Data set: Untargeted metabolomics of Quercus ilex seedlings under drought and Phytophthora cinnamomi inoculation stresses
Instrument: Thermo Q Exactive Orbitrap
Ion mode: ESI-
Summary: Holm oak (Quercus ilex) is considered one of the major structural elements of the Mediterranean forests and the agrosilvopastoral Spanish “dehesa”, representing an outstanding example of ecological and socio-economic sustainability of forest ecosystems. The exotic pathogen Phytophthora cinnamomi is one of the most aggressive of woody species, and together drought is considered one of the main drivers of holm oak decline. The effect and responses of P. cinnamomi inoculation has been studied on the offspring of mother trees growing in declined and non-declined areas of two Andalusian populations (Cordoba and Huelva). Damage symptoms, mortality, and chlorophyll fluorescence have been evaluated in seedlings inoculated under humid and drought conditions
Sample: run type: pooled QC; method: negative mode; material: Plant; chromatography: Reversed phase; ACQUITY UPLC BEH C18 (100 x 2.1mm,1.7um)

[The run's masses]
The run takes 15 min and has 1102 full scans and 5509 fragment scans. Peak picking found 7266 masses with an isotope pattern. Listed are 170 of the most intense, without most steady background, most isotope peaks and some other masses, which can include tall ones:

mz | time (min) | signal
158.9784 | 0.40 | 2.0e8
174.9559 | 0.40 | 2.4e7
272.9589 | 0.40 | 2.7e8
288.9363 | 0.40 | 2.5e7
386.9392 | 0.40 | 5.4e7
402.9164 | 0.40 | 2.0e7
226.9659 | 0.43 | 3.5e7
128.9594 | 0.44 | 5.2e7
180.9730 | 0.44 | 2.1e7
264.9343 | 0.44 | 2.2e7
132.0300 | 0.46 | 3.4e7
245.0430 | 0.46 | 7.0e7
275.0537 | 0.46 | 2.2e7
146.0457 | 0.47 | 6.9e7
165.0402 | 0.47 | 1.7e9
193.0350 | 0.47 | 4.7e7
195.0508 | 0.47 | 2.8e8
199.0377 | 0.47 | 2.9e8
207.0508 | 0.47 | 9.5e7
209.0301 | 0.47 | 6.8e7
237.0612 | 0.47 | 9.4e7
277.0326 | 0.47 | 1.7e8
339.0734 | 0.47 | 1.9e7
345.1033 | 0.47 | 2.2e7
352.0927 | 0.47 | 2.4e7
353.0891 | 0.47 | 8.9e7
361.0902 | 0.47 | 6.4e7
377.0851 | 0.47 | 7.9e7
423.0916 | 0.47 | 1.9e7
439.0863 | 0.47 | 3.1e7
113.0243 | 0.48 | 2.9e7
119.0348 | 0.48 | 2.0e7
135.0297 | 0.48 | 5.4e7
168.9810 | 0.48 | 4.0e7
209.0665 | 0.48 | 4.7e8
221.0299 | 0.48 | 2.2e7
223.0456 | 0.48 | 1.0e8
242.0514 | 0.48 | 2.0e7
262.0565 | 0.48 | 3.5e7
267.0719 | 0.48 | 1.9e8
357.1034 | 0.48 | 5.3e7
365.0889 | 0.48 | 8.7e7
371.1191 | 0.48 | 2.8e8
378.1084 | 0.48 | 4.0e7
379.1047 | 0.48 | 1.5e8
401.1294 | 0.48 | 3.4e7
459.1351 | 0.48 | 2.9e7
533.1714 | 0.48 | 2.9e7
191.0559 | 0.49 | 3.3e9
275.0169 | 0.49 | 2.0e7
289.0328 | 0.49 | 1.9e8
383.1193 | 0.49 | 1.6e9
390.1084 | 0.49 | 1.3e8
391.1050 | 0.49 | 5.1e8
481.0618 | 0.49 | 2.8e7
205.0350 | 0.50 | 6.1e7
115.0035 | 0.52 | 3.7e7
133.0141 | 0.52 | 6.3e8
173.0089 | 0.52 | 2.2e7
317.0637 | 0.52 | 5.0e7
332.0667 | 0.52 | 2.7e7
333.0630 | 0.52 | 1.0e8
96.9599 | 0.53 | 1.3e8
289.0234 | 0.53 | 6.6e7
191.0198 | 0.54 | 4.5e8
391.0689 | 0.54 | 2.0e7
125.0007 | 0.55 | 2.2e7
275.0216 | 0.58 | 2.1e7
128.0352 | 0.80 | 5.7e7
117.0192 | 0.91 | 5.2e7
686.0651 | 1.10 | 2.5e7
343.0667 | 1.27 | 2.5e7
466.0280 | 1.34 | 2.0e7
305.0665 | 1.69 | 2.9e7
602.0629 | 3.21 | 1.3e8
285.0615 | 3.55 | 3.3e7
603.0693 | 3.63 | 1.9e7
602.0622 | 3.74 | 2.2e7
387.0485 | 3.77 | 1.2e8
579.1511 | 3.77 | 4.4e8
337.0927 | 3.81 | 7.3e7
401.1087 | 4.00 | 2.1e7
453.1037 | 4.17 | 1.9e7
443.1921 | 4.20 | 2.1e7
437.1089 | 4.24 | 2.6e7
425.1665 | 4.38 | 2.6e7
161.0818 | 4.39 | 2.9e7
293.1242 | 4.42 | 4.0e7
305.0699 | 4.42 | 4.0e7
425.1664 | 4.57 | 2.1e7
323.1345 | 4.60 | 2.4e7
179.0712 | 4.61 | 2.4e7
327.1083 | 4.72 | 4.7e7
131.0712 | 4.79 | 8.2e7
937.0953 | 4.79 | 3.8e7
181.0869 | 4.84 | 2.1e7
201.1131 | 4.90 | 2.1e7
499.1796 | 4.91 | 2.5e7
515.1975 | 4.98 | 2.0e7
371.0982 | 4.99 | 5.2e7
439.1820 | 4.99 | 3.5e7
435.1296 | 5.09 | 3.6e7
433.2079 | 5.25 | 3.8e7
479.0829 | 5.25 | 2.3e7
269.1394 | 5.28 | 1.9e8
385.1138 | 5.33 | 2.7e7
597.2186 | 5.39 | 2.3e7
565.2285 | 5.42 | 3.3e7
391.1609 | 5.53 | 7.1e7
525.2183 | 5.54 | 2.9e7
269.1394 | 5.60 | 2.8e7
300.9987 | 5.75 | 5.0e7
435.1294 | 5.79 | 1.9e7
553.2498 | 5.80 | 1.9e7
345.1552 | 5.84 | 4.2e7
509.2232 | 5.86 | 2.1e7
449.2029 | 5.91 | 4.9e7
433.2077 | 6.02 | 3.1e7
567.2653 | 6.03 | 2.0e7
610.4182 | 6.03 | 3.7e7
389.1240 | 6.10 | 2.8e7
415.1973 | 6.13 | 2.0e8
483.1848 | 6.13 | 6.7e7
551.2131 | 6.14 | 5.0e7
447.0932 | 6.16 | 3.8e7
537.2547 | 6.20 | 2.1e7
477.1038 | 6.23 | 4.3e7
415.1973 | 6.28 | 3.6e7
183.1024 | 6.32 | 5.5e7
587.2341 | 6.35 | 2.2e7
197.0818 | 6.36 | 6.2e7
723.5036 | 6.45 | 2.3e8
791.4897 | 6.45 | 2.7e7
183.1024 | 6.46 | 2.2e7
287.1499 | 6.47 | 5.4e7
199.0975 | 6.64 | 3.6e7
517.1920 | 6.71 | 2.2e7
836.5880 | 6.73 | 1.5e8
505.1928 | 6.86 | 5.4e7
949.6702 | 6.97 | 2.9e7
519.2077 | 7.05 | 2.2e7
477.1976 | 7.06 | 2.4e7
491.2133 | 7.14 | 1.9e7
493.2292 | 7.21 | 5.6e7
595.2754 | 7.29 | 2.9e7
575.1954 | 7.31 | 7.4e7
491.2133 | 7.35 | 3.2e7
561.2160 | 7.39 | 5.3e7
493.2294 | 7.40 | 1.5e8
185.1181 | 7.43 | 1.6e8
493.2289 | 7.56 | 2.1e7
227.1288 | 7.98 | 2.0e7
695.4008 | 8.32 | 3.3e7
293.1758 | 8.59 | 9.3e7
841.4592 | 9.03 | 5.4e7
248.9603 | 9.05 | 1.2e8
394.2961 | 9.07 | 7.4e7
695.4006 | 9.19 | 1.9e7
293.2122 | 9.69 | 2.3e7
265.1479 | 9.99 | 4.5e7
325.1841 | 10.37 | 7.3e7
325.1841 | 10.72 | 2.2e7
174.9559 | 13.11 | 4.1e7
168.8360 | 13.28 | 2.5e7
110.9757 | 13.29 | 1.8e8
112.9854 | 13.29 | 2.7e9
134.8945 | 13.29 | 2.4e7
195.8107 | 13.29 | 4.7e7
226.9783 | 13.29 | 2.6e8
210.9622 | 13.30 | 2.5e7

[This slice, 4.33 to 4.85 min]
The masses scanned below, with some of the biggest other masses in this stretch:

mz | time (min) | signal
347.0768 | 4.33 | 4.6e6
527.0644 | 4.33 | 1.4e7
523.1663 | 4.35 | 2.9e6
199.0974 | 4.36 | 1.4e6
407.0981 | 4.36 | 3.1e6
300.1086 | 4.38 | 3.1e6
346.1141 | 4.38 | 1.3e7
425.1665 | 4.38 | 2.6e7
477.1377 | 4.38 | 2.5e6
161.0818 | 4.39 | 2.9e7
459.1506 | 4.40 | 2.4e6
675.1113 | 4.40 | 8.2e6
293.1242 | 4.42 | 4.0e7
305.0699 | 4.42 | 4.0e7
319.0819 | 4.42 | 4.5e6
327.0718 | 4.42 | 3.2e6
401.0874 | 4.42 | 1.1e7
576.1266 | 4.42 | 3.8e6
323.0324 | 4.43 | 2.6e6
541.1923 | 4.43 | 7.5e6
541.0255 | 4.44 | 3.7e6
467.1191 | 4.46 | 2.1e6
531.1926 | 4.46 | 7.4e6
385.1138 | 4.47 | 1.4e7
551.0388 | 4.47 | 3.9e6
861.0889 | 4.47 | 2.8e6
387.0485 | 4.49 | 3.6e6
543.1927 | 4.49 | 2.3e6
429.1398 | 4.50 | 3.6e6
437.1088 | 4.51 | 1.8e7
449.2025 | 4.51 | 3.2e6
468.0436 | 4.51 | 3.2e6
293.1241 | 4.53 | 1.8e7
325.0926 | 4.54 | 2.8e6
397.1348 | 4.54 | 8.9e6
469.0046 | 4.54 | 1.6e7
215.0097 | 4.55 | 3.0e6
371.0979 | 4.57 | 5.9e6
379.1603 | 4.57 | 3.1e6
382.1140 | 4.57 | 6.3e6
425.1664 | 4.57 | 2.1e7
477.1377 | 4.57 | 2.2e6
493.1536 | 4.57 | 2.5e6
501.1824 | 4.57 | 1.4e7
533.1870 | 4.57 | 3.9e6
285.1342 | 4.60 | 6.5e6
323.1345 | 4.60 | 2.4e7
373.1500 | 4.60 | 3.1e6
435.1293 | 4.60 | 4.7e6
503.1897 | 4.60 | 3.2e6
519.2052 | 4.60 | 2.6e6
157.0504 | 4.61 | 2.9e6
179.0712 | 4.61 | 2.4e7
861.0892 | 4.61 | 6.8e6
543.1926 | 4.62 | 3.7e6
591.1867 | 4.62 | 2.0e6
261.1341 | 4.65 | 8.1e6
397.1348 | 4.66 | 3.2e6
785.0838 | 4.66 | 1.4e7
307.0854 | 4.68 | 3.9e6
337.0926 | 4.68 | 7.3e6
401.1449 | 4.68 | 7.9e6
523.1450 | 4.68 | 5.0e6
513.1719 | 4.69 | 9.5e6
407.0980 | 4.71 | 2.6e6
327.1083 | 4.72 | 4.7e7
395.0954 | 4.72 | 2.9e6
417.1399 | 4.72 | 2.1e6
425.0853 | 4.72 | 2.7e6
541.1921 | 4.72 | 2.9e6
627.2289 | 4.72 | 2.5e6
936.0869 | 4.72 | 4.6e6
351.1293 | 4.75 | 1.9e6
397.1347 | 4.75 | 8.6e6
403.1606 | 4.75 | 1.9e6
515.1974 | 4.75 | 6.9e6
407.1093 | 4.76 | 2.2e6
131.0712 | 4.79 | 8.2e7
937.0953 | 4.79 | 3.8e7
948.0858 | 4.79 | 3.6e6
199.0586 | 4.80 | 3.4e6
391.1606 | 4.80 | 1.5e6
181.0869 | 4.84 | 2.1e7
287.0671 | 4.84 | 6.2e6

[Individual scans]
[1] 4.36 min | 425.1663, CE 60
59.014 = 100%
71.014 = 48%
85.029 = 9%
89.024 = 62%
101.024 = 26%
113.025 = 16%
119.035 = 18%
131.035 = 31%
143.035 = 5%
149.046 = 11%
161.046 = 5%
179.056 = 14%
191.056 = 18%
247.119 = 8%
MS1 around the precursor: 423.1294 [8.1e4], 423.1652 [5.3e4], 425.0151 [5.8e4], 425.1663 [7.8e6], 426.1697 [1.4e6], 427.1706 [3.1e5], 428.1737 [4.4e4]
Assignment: The ion is C17H29O12-. (p = 1.00).
Peaks:
- 247.119 C11H19O6-
- 191.056 C7H11O6-
- 179.056 C6H11O6-
- 161.046 C6H9O5-
- 149.046 C5H9O5-
- 143.035 C6H7O4-
- 131.035 C5H7O4-
- 119.035 C4H7O4-
- 113.025 C5H5O3-
- 101.024 C4H5O3-
- 89.024 C3H5O3-
- 85.029 C4H5O2-
- 71.014 C3H3O2-
- 59.014 C2H3O2-

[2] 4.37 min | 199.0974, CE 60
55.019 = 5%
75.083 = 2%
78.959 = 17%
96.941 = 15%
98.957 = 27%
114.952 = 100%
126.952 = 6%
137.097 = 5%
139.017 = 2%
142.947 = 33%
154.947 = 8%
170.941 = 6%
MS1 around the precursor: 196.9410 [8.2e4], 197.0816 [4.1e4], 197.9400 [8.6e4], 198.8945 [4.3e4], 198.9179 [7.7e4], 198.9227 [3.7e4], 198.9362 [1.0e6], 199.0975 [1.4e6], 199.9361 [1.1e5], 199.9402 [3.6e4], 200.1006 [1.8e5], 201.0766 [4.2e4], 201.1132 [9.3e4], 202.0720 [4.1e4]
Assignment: Ion formula probably C10H15O4-. Much of the strong signal is not assigned to this ion.

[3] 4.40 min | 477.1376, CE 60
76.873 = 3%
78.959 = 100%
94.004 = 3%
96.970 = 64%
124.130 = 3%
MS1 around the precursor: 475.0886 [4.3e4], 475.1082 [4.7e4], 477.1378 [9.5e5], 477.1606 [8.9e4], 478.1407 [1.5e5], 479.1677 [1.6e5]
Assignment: Ion formula probably C16H30O14P-. (p = 0.59).
Peaks:
- 96.970 H2O4P-
- 78.959 O3P-

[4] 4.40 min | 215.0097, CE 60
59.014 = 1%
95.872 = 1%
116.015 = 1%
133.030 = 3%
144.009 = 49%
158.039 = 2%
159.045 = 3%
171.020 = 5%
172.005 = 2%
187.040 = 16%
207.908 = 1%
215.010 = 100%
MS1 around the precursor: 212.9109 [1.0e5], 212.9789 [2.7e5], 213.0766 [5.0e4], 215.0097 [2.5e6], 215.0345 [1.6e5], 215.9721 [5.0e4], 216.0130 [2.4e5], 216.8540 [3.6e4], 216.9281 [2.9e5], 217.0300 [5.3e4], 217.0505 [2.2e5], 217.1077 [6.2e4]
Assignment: Ion C10H3N2O4-, likely [M-H]- of C10H4N2O4; structure open. (p = 0.94).
Chance of each structure for C10H4N2O4 [M-H]-:
- pyrrolo[3,4-f]isoindole-1,3,5,7-tetrone, O=c1[nH]c(=O)c2cc3c(=O)[nH]c(=O)c3cc12: 49%
- pyrrolo[3,4-e]isoindole-1,3,6,8-tetrone, O=c1[nH]c(=O)c2c1ccc1c(=O)[nH]c(=O)c12: 11%
- 3,5-diiminofuro[3,4-f][2]benzofuran-1,7-dione, N=c1oc(=O)c2cc3c(=O)oc(=N)c3cc12: 4%
- not listed: 36%

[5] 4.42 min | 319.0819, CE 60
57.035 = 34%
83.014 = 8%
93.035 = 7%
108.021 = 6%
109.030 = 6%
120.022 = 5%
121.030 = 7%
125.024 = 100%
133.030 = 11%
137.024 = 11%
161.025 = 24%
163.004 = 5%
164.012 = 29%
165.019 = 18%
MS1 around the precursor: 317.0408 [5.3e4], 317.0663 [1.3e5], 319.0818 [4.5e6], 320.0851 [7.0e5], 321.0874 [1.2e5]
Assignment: Ion C16H15O7-, likely [M-H]- of C16H16O7; structure open. (p = 0.99).
Chance of each structure for C16H16O7 [M-H]-:
- COC1(O)Cc2c(O)cc(O)cc2OC1c1ccc(O)c(O)c1: 19%
- COC1(c2ccc(O)c(O)c2)Oc2cc(O)cc(O)c2CC1O: 17%
- COC1(O)c2ccc(O)cc2OC(c2ccc(O)c(O)c2)C1O: 4%
- not listed: 60%
Peaks:
- 165.019 C8H5O4-
- 161.025 C9H5O3-
- 137.024 C7H5O3-
- 133.030 C8H5O2-
- 125.024 C6H5O3-
- 121.030 C7H5O2-
- 109.030 C6H5O2-
- 93.035 C6H5O-
- 83.014 C4H3O2-
- 57.035 C3H5O-

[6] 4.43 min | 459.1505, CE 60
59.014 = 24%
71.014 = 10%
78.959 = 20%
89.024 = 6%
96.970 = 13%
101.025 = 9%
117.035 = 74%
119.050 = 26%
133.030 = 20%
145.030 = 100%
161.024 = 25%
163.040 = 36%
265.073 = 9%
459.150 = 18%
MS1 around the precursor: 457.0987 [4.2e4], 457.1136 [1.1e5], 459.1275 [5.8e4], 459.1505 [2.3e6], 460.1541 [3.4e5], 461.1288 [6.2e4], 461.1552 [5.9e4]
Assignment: Ion C20H27O12-, likely [M-H]- of C20H28O12; structure open. (p = 0.99). Class: Fatty Acyls.
Chance of each structure for C20H28O12 [M-H]-:
- O=C(C=Cc1ccc(O)cc1)OCC1OC(OCC(O)C(O)C(O)CO)C(O)C(O)C1O (in silico): 22%
- not listed: 78%
Peaks:
- 459.150 C20H27O12- precursor
- 265.073 C13H13O6-
- 163.040 C9H7O3-
- 161.024 C9H5O3-
- 145.030 C9H5O2-
- 133.030 C8H5O2-
- 119.050 C8H7O-
- 117.035 C8H5O-
- 101.025 C4H5O3-
- 89.024 C3H5O3-
- 71.014 C3H3O2-
- 59.014 C2H3O2-

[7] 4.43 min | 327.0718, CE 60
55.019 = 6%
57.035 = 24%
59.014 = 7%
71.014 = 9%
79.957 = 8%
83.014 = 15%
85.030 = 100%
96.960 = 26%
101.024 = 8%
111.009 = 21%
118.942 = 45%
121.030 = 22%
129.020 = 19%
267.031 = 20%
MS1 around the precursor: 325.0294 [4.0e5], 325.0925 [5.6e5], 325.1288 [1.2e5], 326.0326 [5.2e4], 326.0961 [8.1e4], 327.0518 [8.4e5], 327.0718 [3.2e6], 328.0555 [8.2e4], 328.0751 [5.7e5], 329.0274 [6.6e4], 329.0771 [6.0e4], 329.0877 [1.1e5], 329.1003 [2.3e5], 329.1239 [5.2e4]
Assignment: Ion C14H15O9-, likely [M-H]- of C14H16O9; structure open. (p = 0.89).
Peaks:
- 129.020 C5H5O4-
- 121.030 C7H5O2-
- 111.009 C5H3O3-
- 101.024 C4H5O3-
- 85.030 C4H5O2-
- 83.014 C4H3O2-
- 71.014 C3H3O2-
- 59.014 C2H3O2-
- 57.035 C3H5O-
- 55.019 C3H3O-

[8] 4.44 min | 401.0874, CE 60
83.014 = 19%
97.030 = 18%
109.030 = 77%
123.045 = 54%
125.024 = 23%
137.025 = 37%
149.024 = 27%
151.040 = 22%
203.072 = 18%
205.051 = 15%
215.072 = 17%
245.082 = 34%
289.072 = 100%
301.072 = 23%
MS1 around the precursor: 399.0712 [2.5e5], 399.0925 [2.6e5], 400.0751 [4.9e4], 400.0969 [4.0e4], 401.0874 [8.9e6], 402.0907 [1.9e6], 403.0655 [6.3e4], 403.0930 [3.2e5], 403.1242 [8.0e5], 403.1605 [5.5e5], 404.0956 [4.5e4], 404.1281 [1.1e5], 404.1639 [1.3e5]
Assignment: Ion C20H17O9-, likely [M-H]- of C20H18O9; structure open. (p = 0.87). Class: Flavonoids.
Peaks:
- 301.072 C16H13O6-
- 289.072 C15H13O6-
- 245.082 C14H13O4-
- 215.072 C13H11O3-
- 205.051 C11H9O4-
- 203.072 C12H11O3-
- 151.040 C8H7O3-
- 149.024 C8H5O3-
- 137.025 C7H5O3-
- 125.024 C6H5O3-
- 123.045 C7H7O2-
- 109.030 C6H5O2-
- 97.030 C5H5O2-
- 83.014 C4H3O2-

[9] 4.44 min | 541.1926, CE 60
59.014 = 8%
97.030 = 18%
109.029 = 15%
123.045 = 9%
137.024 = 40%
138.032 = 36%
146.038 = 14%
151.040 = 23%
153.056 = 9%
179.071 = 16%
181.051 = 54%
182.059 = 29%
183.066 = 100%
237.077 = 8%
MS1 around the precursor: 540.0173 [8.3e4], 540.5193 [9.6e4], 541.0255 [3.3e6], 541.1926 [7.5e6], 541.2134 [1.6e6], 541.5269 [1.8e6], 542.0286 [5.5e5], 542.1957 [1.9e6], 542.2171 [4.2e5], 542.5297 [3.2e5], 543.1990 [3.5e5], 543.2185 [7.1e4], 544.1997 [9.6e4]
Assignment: The ion is C25H33O13-. (p = 0.98).
Peaks:
- 237.077 C12H13O5-
- 183.066 C9H11O4-
- 182.059 C9H10O4-•
- 181.051 C9H9O4-
- 179.071 C10H11O3-
- 153.056 C8H9O3-
- 151.040 C8H7O3-
- 146.038 C9H6O2-•
- 138.032 C7H6O3-•
- 137.024 C7H5O3-
- 123.045 C7H7O2-
- 109.029 C6H5O2-
- 97.030 C5H5O2-
- 59.014 C2H3O2-

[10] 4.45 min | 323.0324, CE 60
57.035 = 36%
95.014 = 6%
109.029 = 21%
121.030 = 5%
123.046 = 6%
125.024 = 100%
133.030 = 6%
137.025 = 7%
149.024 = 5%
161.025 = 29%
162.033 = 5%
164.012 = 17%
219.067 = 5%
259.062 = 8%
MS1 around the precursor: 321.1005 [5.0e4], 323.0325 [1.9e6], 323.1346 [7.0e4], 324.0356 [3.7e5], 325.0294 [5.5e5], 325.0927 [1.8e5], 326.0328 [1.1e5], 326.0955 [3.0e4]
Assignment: The ion is C15H12ClO6-. (p = 0.99).
Chance of each structure for C15H13ClO6 [M-H]-:
- Oc1cc(O)c2c(c1)OC(Cl)(c1ccc(O)c(O)c1)C(O)C2: 13%
- Oc1cc(O)c2c(c1)OC(c1ccc(O)c(O)c1)C(O)C2Cl: 9%
- Oc1cc(O)c2c(c1)OC(c1ccc(O)c(O)c1Cl)C(O)C2 (in silico): 4%
- not listed: 74%
Peaks:
- 259.062 C14H11O5-
- 219.067 C12H11O4-
- 161.025 C9H5O3-
- 149.024 C8H5O3-
- 137.025 C7H5O3-
- 133.030 C8H5O2-
- 125.024 C6H5O3-
- 123.046 C7H7O2-
- 121.030 C7H5O2-
- 109.029 C6H5O2-
- 95.014 C5H3O2-
- 57.035 C3H5O-

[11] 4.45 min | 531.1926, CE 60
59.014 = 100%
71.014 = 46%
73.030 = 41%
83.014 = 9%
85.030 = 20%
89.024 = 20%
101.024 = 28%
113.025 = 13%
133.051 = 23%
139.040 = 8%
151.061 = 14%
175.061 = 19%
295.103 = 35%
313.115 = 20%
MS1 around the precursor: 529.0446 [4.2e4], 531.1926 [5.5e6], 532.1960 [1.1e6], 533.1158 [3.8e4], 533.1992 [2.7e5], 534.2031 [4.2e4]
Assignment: The ion is C20H35O16-. (p = 1.00).
Peaks:
- 313.115 C11H21O10-
- 295.103 C11H19O9-
- 175.061 C7H11O5-
- 151.061 C5H11O5-
- 139.040 C7H7O3-
- 133.051 C5H9O4-
- 113.025 C5H5O3-
- 101.024 C4H5O3-
- 89.024 C3H5O3-
- 85.030 C4H5O2-
- 83.014 C4H3O2-
- 73.030 C3H5O2-
- 71.014 C3H3O2-
- 59.014 C2H3O2-

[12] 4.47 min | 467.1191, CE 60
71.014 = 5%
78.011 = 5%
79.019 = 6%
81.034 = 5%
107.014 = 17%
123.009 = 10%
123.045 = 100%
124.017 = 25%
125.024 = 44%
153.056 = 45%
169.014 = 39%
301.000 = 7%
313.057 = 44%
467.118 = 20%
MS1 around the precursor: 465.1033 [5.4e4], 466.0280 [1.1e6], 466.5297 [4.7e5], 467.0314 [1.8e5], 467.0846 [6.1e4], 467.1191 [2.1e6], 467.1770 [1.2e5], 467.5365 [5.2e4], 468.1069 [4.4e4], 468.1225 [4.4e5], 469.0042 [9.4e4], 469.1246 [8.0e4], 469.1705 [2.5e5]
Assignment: The ion is C21H23O12-. (p = 1.00). Class: Organooxygen compounds.
Peaks:
- 467.118 C21H23O12- precursor
- 313.057 C13H13O9-
- 169.014 C7H5O5-
- 153.056 C8H9O3-
- 125.024 C6H5O3-
- 124.017 C6H4O3-•
- 123.045 C7H7O2-
- 81.034 C5H5O-
- 79.019 C5H3O-
- 71.014 C3H3O2-

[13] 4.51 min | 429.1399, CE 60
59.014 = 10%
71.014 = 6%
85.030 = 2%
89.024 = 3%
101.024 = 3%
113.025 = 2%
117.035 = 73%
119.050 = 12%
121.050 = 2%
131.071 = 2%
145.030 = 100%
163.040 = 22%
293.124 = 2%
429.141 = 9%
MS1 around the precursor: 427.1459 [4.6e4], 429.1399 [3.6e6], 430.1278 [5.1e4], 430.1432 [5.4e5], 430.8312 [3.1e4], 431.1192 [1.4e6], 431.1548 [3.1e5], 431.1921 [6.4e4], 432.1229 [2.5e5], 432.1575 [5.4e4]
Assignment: Ion C19H25O11-, likely [M-H]- of C19H26O11; structure open. (p = 1.00).
Chance of each structure for C19H26O11 [M-H]-:
- O=C(C=Cc1ccc(O)cc1)OCC1OC(OCC(O)C(O)CO)C(O)C(O)C1O (in silico): 9%
- O=C(C=Cc1ccc(O)cc1)OC1C(CO)OC(OCC(O)C(O)CO)C(O)C1O (in silico): 4%
- not listed: 87%
Peaks:
- 429.141 C19H25O11- precursor
- 163.040 C9H7O3-
- 145.030 C9H5O2-
- 119.050 C8H7O-
- 117.035 C8H5O-
- 71.014 C3H3O2-
- 59.014 C2H3O2-

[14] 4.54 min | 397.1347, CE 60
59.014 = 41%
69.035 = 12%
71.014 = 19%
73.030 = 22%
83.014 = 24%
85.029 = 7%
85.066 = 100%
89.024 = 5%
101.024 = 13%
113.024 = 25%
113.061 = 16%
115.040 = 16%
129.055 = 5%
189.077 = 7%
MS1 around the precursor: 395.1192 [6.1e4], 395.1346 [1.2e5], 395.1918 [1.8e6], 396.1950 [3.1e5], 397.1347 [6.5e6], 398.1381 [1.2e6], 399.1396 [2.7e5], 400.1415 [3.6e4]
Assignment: The ion is C15H25O12-. (p = 0.99).
Peaks:
- 189.077 C8H13O5-
- 129.055 C6H9O3-
- 115.040 C5H7O3-
- 113.061 C6H9O2-
- 113.024 C5H5O3-
- 101.024 C4H5O3-
- 89.024 C3H5O3-
- 85.066 C5H9O-
- 85.029 C4H5O2-
- 83.014 C4H3O2-
- 73.030 C3H5O2-
- 71.014 C3H3O2-
- 69.035 C4H5O-
- 59.014 C2H3O2-

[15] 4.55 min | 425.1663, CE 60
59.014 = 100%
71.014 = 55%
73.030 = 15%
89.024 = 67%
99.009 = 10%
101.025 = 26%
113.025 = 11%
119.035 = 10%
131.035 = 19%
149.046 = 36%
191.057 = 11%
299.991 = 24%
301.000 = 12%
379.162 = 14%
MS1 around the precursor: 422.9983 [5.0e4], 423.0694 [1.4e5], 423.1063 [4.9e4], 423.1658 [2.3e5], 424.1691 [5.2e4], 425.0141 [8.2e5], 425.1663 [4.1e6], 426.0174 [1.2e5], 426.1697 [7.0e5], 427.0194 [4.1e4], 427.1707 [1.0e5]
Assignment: The ion is C17H29O12-. (p = 1.00).
Peaks:
- 191.057 C7H11O6-
- 149.046 C5H9O5-
- 131.035 C5H7O4-
- 119.035 C4H7O4-
- 113.025 C5H5O3-
- 101.025 C4H5O3-
- 99.009 C4H3O3-
- 89.024 C3H5O3-
- 73.030 C3H5O2-
- 71.014 C3H3O2-
- 59.014 C2H3O2-

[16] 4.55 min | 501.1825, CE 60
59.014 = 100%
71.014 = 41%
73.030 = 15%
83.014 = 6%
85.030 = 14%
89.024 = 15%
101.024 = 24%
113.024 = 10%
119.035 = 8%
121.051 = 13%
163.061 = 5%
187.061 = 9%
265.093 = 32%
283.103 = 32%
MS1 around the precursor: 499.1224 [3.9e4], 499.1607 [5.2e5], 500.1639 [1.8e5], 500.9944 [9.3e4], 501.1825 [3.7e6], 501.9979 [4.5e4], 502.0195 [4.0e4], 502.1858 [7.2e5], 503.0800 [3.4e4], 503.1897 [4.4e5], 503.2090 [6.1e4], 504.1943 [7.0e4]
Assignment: The ion is C19H33O15-. (p = 0.93).
Peaks:
- 283.103 C10H19O9-
- 265.093 C10H17O8-
- 187.061 C8H11O5-
- 163.061 C6H11O5-
- 121.051 C4H9O4-
- 119.035 C4H7O4-
- 113.024 C5H5O3-
- 101.024 C4H5O3-
- 89.024 C3H5O3-
- 85.030 C4H5O2-
- 83.014 C4H3O2-
- 73.030 C3H5O2-
- 71.014 C3H3O2-
- 59.014 C2H3O2-

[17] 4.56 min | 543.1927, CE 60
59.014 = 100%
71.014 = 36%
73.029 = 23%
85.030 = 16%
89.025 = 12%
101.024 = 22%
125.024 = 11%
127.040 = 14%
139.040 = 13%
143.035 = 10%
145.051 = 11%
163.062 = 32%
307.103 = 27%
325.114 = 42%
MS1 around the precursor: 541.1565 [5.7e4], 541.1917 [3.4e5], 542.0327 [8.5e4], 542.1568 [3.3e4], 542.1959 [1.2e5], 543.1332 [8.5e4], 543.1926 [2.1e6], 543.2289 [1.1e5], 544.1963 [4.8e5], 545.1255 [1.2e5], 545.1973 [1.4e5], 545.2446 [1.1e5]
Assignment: The ion is C21H35O16-. (p = 0.99). Class: Organooxygen compounds.
Peaks:
- 325.114 C12H21O10-
- 307.103 C12H19O9-
- 163.062 C6H11O5-
- 145.051 C6H9O4-
- 143.035 C6H7O4-
- 139.040 C7H7O3-
- 127.040 C6H7O3-
- 125.024 C6H5O3-
- 101.024 C4H5O3-
- 89.025 C3H5O3-
- 85.030 C4H5O2-
- 73.029 C3H5O2-
- 71.014 C3H3O2-
- 59.014 C2H3O2-

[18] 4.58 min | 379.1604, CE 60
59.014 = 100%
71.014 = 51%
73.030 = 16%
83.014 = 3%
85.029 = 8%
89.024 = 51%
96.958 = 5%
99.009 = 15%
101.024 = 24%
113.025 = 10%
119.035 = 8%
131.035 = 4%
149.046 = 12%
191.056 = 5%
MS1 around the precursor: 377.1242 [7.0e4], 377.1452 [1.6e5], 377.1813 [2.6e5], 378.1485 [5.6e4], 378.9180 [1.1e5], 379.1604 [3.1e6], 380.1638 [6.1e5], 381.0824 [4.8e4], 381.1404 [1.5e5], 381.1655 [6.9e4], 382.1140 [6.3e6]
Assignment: Elutes with scan 15, and the two masses fit one molecule, C16H28O10, as [M+HCOO]- there and [M-H]- here. Tentatively 3-Methyl-3-butenyl apiosyl-(1->6)-glucoside, C=C(C)CCOC1OC(COC2OCC(O)(CO)C2O)C(O)C(O)C1O or a related isomer (C16H28O10, [M-H]-). (p = 0.50). Class: Fatty Acyls.
Peaks:
- 191.056 C7H11O6-
- 149.046 C5H9O5-
- 131.035 C5H7O4-
- 119.035 C4H7O4-
- 113.025 C5H5O3-
- 101.024 C4H5O3-
- 99.009 C4H3O3-
- 89.024 C3H5O3-
- 85.029 C4H5O2-
- 73.030 C3H5O2-
- 71.014 C3H3O2-
- 59.014 C2H3O2-

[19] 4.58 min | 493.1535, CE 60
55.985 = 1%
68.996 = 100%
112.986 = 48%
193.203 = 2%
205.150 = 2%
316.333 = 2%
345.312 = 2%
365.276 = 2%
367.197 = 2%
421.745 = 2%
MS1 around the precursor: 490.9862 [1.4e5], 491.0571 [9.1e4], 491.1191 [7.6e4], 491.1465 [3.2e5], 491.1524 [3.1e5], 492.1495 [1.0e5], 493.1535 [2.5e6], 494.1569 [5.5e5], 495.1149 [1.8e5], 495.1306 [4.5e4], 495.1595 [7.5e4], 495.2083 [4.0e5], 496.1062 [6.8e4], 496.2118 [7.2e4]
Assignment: Appears at about the same time as scan 18, and the two masses fit one molecule, C16H28O10, as [M-H]- there and [M+CF3COO]- here. So this ion is probably C18H28F3O12-.
Peaks:
- 112.986 C2F3O2-
- 68.996 CF3-

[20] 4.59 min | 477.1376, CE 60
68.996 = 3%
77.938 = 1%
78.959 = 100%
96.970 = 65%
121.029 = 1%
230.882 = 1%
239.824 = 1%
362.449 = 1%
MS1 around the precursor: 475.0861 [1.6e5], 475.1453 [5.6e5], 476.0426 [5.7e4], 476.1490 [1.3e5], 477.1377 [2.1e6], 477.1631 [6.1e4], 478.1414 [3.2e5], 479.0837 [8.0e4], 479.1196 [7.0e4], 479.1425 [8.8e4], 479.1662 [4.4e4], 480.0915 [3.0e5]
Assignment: Formula C16H31O14P ([M-H]-), rings plus double bonds: 2. No structure assigned.
Peaks:
- 96.970 H2O4P-
- 78.959 O3P-

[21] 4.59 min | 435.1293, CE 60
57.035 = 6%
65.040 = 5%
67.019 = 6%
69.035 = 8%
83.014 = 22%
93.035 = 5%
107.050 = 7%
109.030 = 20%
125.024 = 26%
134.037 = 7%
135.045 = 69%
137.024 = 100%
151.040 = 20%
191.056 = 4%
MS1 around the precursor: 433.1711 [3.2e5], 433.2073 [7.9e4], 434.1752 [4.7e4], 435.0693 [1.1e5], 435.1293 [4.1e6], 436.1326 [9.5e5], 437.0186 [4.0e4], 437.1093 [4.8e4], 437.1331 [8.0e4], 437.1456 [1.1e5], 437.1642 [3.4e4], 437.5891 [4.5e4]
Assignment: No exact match. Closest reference: Eriodictyol-7-O-glucoside, O=C1CC(c2ccc(O)c(O)c2)Oc2cc(OC3OC(CO)C(O)C(O)C3O)cc(O)c21 ([M-H]- 449.1089), shifted by -13.9793 (+H2 -O). So [M-H]- of C21H24O10. Reads as a carbonyl reduced to CH2. The formula is firmer than the structure.
Peaks:
- 151.040 C8H7O3-
- 137.024 C7H5O3-
- 135.045 C8H7O2-
- 125.024 C6H5O3-
- 109.030 C6H5O2-
- 93.035 C6H5O-
- 83.014 C4H3O2-
- 69.035 C4H5O-

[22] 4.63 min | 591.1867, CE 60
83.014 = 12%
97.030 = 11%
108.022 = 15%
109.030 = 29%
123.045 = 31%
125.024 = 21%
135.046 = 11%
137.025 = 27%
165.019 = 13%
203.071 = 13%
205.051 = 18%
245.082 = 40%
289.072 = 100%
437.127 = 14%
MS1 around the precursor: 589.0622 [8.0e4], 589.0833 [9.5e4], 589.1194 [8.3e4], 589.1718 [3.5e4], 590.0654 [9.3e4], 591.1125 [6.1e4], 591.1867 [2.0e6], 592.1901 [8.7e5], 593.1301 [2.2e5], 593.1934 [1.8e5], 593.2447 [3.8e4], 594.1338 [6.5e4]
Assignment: Level 4: C32H32O11 | [M-H]-.
Peaks:
- 289.072 C15H13O6-
- 245.082 C14H13O4-
- 205.051 C11H9O4-
- 203.071 C12H11O3-
- 165.019 C8H5O4-
- 137.025 C7H5O3-
- 135.046 C8H7O2-
- 125.024 C6H5O3-
- 123.045 C7H7O2-
- 109.030 C6H5O2-
- 108.022 C6H4O2-•
- 97.030 C5H5O2-
- 83.014 C4H3O2-

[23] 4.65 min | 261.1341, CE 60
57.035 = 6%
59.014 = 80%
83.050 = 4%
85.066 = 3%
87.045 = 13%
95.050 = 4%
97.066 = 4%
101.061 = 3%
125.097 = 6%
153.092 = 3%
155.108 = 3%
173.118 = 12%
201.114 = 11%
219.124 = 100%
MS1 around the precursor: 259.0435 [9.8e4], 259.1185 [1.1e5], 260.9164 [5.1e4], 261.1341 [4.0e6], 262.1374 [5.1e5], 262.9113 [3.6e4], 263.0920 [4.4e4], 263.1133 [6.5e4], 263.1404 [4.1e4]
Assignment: The ion is C12H21O6-. (p = 1.00).
Peaks:
- 219.124 C10H19O5-
- 201.114 C10H17O4-
- 173.118 C9H17O3-
- 125.097 C8H13O-
- 97.066 C6H9O-
- 87.045 C4H7O2-
- 83.050 C5H7O-
- 59.014 C2H3O2-
- 57.035 C3H5O-

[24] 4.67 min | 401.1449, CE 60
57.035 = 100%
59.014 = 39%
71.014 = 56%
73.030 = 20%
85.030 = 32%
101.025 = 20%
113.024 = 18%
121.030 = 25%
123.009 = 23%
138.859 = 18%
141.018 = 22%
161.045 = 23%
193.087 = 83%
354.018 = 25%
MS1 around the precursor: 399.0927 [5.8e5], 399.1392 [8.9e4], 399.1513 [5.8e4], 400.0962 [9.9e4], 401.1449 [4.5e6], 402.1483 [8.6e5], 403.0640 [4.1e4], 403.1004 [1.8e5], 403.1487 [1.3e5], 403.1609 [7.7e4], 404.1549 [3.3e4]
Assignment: The ion is C18H25O10-. (p = 1.00). Class: Organooxygen compounds.
Peaks:
- 193.087 C11H13O3-
- 161.045 C6H9O5-
- 141.018 C6H5O4-
- 121.030 C7H5O2-
- 113.024 C5H5O3-
- 101.025 C4H5O3-
- 85.030 C4H5O2-
- 73.030 C3H5O2-
- 71.014 C3H3O2-
- 59.014 C2H3O2-
- 57.035 C3H5O-

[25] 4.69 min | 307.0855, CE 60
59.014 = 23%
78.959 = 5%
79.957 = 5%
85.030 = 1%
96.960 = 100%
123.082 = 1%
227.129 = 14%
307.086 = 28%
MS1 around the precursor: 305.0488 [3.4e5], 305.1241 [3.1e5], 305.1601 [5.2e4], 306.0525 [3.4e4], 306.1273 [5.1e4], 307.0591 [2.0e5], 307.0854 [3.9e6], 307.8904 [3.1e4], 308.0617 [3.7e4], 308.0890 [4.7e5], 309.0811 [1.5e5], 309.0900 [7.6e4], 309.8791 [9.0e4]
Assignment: Ion C12H19O7S-, likely [M-H]- of C12H20O7S; structure open. (p = 0.97).
Chance of each structure for C12H20O7S [M-H]-:
- 11-sulfooxy-9,10-dihydrojasmonic acid, CC(CCCC1C(=O)CCC1CC(=O)O)OS(=O)(=O)O: 16%
- 12-sulfooxy-9,10-dihydrojasmonic acid, O=C(O)CC1CCC(=O)C1CCCCCOS(=O)(=O)O: 6%
- not listed: 78%
Peaks:
- 307.086 C12H19O7S- precursor
- 227.129 C12H19O4-
- 96.960 HO4S-
- 59.014 C2H3O2-

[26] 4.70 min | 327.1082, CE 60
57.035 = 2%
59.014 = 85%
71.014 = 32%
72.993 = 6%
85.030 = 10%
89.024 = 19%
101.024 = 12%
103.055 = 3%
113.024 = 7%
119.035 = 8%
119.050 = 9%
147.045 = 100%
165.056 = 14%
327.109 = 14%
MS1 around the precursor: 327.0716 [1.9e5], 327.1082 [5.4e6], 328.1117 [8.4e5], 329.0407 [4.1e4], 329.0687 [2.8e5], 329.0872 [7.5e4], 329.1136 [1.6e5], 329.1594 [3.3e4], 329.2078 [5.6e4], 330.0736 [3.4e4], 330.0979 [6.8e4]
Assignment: The ion is C15H19O8-. (p = 1.00).
Peaks:
- 327.109 C15H19O8- precursor
- 165.056 C9H9O3-
- 147.045 C9H7O2-
- 119.050 C8H7O-
- 119.035 C4H7O4-
- 113.024 C5H5O3-
- 101.024 C4H5O3-
- 89.024 C3H5O3-
- 85.030 C4H5O2-
- 72.993 C2HO3-
- 71.014 C3H3O2-
- 59.014 C2H3O2-

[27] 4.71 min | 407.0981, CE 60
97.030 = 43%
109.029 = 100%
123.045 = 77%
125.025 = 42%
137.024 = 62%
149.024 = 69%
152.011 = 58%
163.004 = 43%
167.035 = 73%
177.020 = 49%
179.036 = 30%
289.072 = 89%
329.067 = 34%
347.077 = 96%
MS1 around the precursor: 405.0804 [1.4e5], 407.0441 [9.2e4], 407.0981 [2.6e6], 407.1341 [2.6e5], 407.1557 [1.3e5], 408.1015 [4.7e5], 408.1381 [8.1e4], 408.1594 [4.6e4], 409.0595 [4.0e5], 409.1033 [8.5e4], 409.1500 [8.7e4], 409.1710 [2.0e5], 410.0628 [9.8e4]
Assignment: The ion is C19H19O10-. (p = 1.00).
Peaks:
- 347.077 C17H15O8-
- 329.067 C17H13O7-
- 289.072 C15H13O6-
- 179.036 C9H7O4-
- 177.020 C9H5O4-
- 167.035 C8H7O4-
- 152.011 C7H4O4-•
- 149.024 C8H5O3-
- 137.024 C7H5O3-
- 125.025 C6H5O3-
- 123.045 C7H7O2-
- 109.029 C6H5O2-
- 97.030 C5H5O2-

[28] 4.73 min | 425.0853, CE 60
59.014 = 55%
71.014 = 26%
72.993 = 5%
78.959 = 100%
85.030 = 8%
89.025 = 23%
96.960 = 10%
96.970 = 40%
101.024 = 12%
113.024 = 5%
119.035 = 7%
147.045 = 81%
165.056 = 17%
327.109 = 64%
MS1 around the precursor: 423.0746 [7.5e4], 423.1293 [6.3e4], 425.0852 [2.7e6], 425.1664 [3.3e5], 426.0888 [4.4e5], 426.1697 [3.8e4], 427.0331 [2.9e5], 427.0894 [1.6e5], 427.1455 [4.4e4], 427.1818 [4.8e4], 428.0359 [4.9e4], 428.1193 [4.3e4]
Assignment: Level 4: C15H23O12P | [M-H]-.
Peaks:
- 327.109 C15H19O8-
- 165.056 C9H9O3-
- 147.045 C9H7O2-
- 119.035 C4H7O4-
- 113.024 C5H5O3-
- 101.024 C4H5O3-
- 96.970 H2O4P-
- 89.025 C3H5O3-
- 85.030 C4H5O2-
- 78.959 O3P-
- 72.993 C2HO3-
- 71.014 C3H3O2-
- 59.014 C2H3O2-

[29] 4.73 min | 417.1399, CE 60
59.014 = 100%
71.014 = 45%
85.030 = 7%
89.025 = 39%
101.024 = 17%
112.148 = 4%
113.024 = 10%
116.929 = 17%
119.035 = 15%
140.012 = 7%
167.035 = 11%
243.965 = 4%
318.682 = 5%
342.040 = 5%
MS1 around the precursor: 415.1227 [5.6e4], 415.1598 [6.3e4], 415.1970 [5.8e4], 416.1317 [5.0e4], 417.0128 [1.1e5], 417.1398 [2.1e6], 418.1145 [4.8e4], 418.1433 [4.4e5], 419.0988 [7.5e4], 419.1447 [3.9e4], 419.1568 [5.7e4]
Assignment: The ion is C18H25O11-. (p = 1.00).
Peaks:
- 167.035 C8H7O4-
- 119.035 C4H7O4-
- 113.024 C5H5O3-
- 101.024 C4H5O3-
- 89.025 C3H5O3-
- 85.030 C4H5O2-
- 71.014 C3H3O2-
- 59.014 C2H3O2-

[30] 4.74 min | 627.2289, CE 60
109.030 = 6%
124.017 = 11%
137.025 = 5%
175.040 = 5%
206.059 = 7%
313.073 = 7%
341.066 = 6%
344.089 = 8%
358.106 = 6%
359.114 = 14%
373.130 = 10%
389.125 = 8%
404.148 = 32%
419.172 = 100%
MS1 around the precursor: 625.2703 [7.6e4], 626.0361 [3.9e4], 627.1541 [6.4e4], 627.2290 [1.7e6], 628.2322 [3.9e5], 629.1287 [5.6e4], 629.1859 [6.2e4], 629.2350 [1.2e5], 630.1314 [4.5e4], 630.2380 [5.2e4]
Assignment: The ion is C29H39O15-. (p = 0.99). Class: Lignan glycosides.
Peaks:
- 419.172 C22H27O8-
- 404.148 C21H24O8-•
- 389.125 C20H21O8-
- 373.130 C20H21O7-
- 359.114 C19H19O7-
- 175.040 C10H7O3-
- 137.025 C7H5O3-
- 124.017 C6H4O3-•
- 109.030 C6H5O2-

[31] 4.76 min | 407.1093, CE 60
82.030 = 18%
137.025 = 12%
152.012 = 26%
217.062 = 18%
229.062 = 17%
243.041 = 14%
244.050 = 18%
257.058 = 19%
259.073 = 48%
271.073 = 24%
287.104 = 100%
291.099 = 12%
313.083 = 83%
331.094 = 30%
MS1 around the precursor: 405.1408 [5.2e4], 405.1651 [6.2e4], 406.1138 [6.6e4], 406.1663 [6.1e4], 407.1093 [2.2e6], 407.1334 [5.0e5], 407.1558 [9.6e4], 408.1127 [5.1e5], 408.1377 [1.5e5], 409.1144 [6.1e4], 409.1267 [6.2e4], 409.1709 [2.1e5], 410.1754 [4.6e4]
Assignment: Ion C18H19N2O9-, likely [M-H]- of C18H20N2O9; structure open. (p = 0.87).
Peaks:
- 331.094 C16H15N2O6-
- 313.083 C16H13N2O5-
- 291.099 C14H15N2O5-
- 287.104 C15H15N2O4-
- 271.073 C14H11N2O4-
- 259.073 C13H11N2O4-
- 257.058 C13H9N2O4-
- 244.050 C12H8N2O4-•
- 243.041 C12H7N2O4-
- 229.062 C12H9N2O3-
- 217.062 C11H9N2O3-
- 152.012 C7H4O4-•
- 137.025 C7H5O3-
- 82.030 C4H4NO-

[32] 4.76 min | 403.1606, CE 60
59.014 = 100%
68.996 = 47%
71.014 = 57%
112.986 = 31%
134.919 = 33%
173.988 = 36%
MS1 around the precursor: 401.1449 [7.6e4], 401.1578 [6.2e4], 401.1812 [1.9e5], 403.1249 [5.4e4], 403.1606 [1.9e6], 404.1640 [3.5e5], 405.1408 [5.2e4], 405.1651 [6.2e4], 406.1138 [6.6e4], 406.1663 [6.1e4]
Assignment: The ion is C18H27O10-. (p = 0.92).
Peaks:
- 71.014 C3H3O2-
- 59.014 C2H3O2-

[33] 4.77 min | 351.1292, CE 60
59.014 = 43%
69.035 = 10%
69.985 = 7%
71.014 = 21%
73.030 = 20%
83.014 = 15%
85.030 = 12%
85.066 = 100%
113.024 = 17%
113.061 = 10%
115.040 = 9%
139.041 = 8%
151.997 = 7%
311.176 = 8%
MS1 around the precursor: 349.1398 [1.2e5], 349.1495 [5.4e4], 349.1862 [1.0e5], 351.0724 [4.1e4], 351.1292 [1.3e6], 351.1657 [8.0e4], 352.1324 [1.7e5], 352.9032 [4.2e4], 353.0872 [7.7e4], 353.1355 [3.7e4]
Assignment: Ion C14H23O10-, likely [M-H]- of C14H24O10; structure open. (p = 0.87).
Peaks:
- 115.040 C5H7O3-
- 113.061 C6H9O2-
- 113.024 C5H5O3-
- 85.066 C5H9O-
- 85.030 C4H5O2-
- 83.014 C4H3O2-
- 73.030 C3H5O2-
- 71.014 C3H3O2-
- 69.035 C4H5O-
- 59.014 C2H3O2-

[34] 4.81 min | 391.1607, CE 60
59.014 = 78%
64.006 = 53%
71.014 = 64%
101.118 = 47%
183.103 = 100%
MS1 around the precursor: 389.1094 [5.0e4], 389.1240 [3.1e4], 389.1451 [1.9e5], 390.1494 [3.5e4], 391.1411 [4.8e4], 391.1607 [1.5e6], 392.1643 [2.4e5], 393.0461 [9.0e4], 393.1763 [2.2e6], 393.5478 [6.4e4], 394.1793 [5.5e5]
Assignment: The ion is C17H27O10-. (p = 0.98).
Chance of each structure for C16H26O8 [M+HCOO]-:
- Glucosyl 6-hydroxy-2,6-dimethyl-2E,7-octadienoate, C=CC(C)(O)CCC=C(C)C(=O)OC1OC(CO)C(O)C(O)C1O: 25%
- CC(=CCO)CCC=C(C)C(=O)OCC1OC(O)C(O)C(O)C1O: 4%
- CC1=C(C(=O)OC2OC(CO)C(O)C(O)C2O)C(C)(C)CC(O)C1: 3%
- not listed: 68%
Peaks:
- 183.103 C10H15O3-
- 71.014 C3H3O2-
- 59.014 C2H3O2-

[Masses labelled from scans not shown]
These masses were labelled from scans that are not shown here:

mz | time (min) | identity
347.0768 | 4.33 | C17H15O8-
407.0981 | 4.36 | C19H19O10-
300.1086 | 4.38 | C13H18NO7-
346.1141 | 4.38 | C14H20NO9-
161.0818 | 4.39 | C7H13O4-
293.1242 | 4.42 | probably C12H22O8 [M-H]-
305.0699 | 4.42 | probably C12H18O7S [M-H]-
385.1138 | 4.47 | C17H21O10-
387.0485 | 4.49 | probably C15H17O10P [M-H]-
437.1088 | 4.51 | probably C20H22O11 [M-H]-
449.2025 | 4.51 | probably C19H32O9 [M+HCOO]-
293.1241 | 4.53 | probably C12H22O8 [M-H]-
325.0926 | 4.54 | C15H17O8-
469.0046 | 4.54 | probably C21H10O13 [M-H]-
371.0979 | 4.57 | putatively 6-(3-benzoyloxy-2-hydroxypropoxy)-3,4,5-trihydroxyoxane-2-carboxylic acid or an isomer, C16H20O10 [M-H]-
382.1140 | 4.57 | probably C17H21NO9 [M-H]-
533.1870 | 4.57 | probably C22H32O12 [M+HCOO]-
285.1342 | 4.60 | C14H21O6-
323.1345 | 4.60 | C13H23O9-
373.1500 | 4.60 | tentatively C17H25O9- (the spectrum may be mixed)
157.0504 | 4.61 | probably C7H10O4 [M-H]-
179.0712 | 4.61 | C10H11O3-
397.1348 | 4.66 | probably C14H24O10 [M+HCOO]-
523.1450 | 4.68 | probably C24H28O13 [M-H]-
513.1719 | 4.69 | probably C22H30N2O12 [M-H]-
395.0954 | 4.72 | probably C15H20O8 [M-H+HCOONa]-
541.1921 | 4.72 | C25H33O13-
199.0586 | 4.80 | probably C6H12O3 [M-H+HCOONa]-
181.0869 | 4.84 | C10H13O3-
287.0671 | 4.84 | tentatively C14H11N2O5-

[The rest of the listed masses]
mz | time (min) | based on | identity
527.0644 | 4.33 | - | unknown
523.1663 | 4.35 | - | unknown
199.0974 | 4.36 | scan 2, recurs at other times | tentatively C10H15O4- (the spectrum may be mixed) (perhaps background, or a peak's tail)
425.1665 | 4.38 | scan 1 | C17H29O12-
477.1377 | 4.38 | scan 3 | tentatively C16H30O14P-
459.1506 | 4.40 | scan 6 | probably C20H28O12 [M-H]-
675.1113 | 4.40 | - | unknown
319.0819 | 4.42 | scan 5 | probably C16H16O7 [M-H]-
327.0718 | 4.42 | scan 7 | probably C14H16O9 [M-H]-
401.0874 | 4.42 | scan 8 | probably C20H18O9 [M-H]-
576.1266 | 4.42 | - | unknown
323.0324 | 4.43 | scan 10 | C15H12ClO6-
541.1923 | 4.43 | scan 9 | C25H33O13-
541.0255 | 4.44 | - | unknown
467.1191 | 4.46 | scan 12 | C21H23O12-
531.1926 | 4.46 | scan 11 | C20H35O16-
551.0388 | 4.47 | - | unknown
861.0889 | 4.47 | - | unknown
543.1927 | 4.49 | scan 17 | C21H35O16-
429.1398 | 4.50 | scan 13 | probably C19H26O11 [M-H]-
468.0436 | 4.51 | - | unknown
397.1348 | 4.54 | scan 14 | C15H25O12-
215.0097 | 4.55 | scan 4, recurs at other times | probably C10H4N2O4 [M-H]- (perhaps background, or a peak's tail)
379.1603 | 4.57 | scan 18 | tentatively 3-Methyl-3-butenyl apiosyl-(1->6)-glucoside or an isomer, C16H28O10 [M-H]-
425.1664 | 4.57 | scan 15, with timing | probably [M+HCOO]- of the molecule that gives 379.1603 (tentatively 3-Methyl-3-butenyl apiosyl-(1->6)-glucoside or an isomer)
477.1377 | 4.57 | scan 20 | probably C16H31O14P [M-H]-
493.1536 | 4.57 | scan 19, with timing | probably [M+CF3COO]- of the molecule that gives 379.1603 (tentatively 3-Methyl-3-butenyl apiosyl-(1->6)-glucoside or an isomer)
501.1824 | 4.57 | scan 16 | C19H33O15-
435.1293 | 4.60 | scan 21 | probably C21H24O10 [M-H]-
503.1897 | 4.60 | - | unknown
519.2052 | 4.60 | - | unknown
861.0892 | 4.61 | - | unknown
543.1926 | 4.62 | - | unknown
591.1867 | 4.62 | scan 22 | probably C32H32O11 [M-H]-
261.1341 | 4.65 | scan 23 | C12H21O6-
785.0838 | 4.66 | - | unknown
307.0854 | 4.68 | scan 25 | probably C12H20O7S [M-H]-
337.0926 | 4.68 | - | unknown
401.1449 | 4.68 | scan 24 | C18H25O10-
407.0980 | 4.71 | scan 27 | C19H19O10-
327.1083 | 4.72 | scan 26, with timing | probably [M-H]- of the molecule that gives 395.0954 (C15H20O8)
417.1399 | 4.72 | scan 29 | C18H25O11-
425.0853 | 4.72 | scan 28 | probably C15H23O12P [M-H]-
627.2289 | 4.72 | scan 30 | C29H39O15-
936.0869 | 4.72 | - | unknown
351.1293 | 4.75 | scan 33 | probably C14H24O10 [M-H]-
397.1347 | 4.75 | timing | probably [M+HCOO]- of the molecule that gives 351.1293 (C14H24O10)
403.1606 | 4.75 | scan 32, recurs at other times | C18H27O10- (perhaps background, or a peak's tail)
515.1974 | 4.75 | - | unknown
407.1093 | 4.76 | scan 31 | probably C18H20N2O9 [M-H]-
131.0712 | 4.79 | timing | probably [M-H]- of the molecule that gives 199.0586 (C6H12O3)
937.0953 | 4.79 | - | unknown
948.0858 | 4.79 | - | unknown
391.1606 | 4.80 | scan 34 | C17H27O10-

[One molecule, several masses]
- At 4.57 min, 3 masses probably come from one molecule, tentatively 3-Methyl-3-butenyl apiosyl-(1->6)-glucoside or an isomer (C16H28O10): 379.1603 [M-H]-, 425.1664 [M+HCOO]- and 493.1536 [M+CF3COO]-.
- At 4.72 min, 2 masses probably come from one molecule, C15H20O8: 395.0954 [M-H+HCOONa]- and 327.1083 [M-H]-.
- At 4.75 min, 2 masses probably come from one molecule, C14H24O10: 351.1293 [M-H]- and 397.1347 [M+HCOO]-.
- At 4.80 min, 2 masses probably come from one molecule, C6H12O3: 199.0586 [M-H+HCOONa]- and 131.0712 [M-H]-.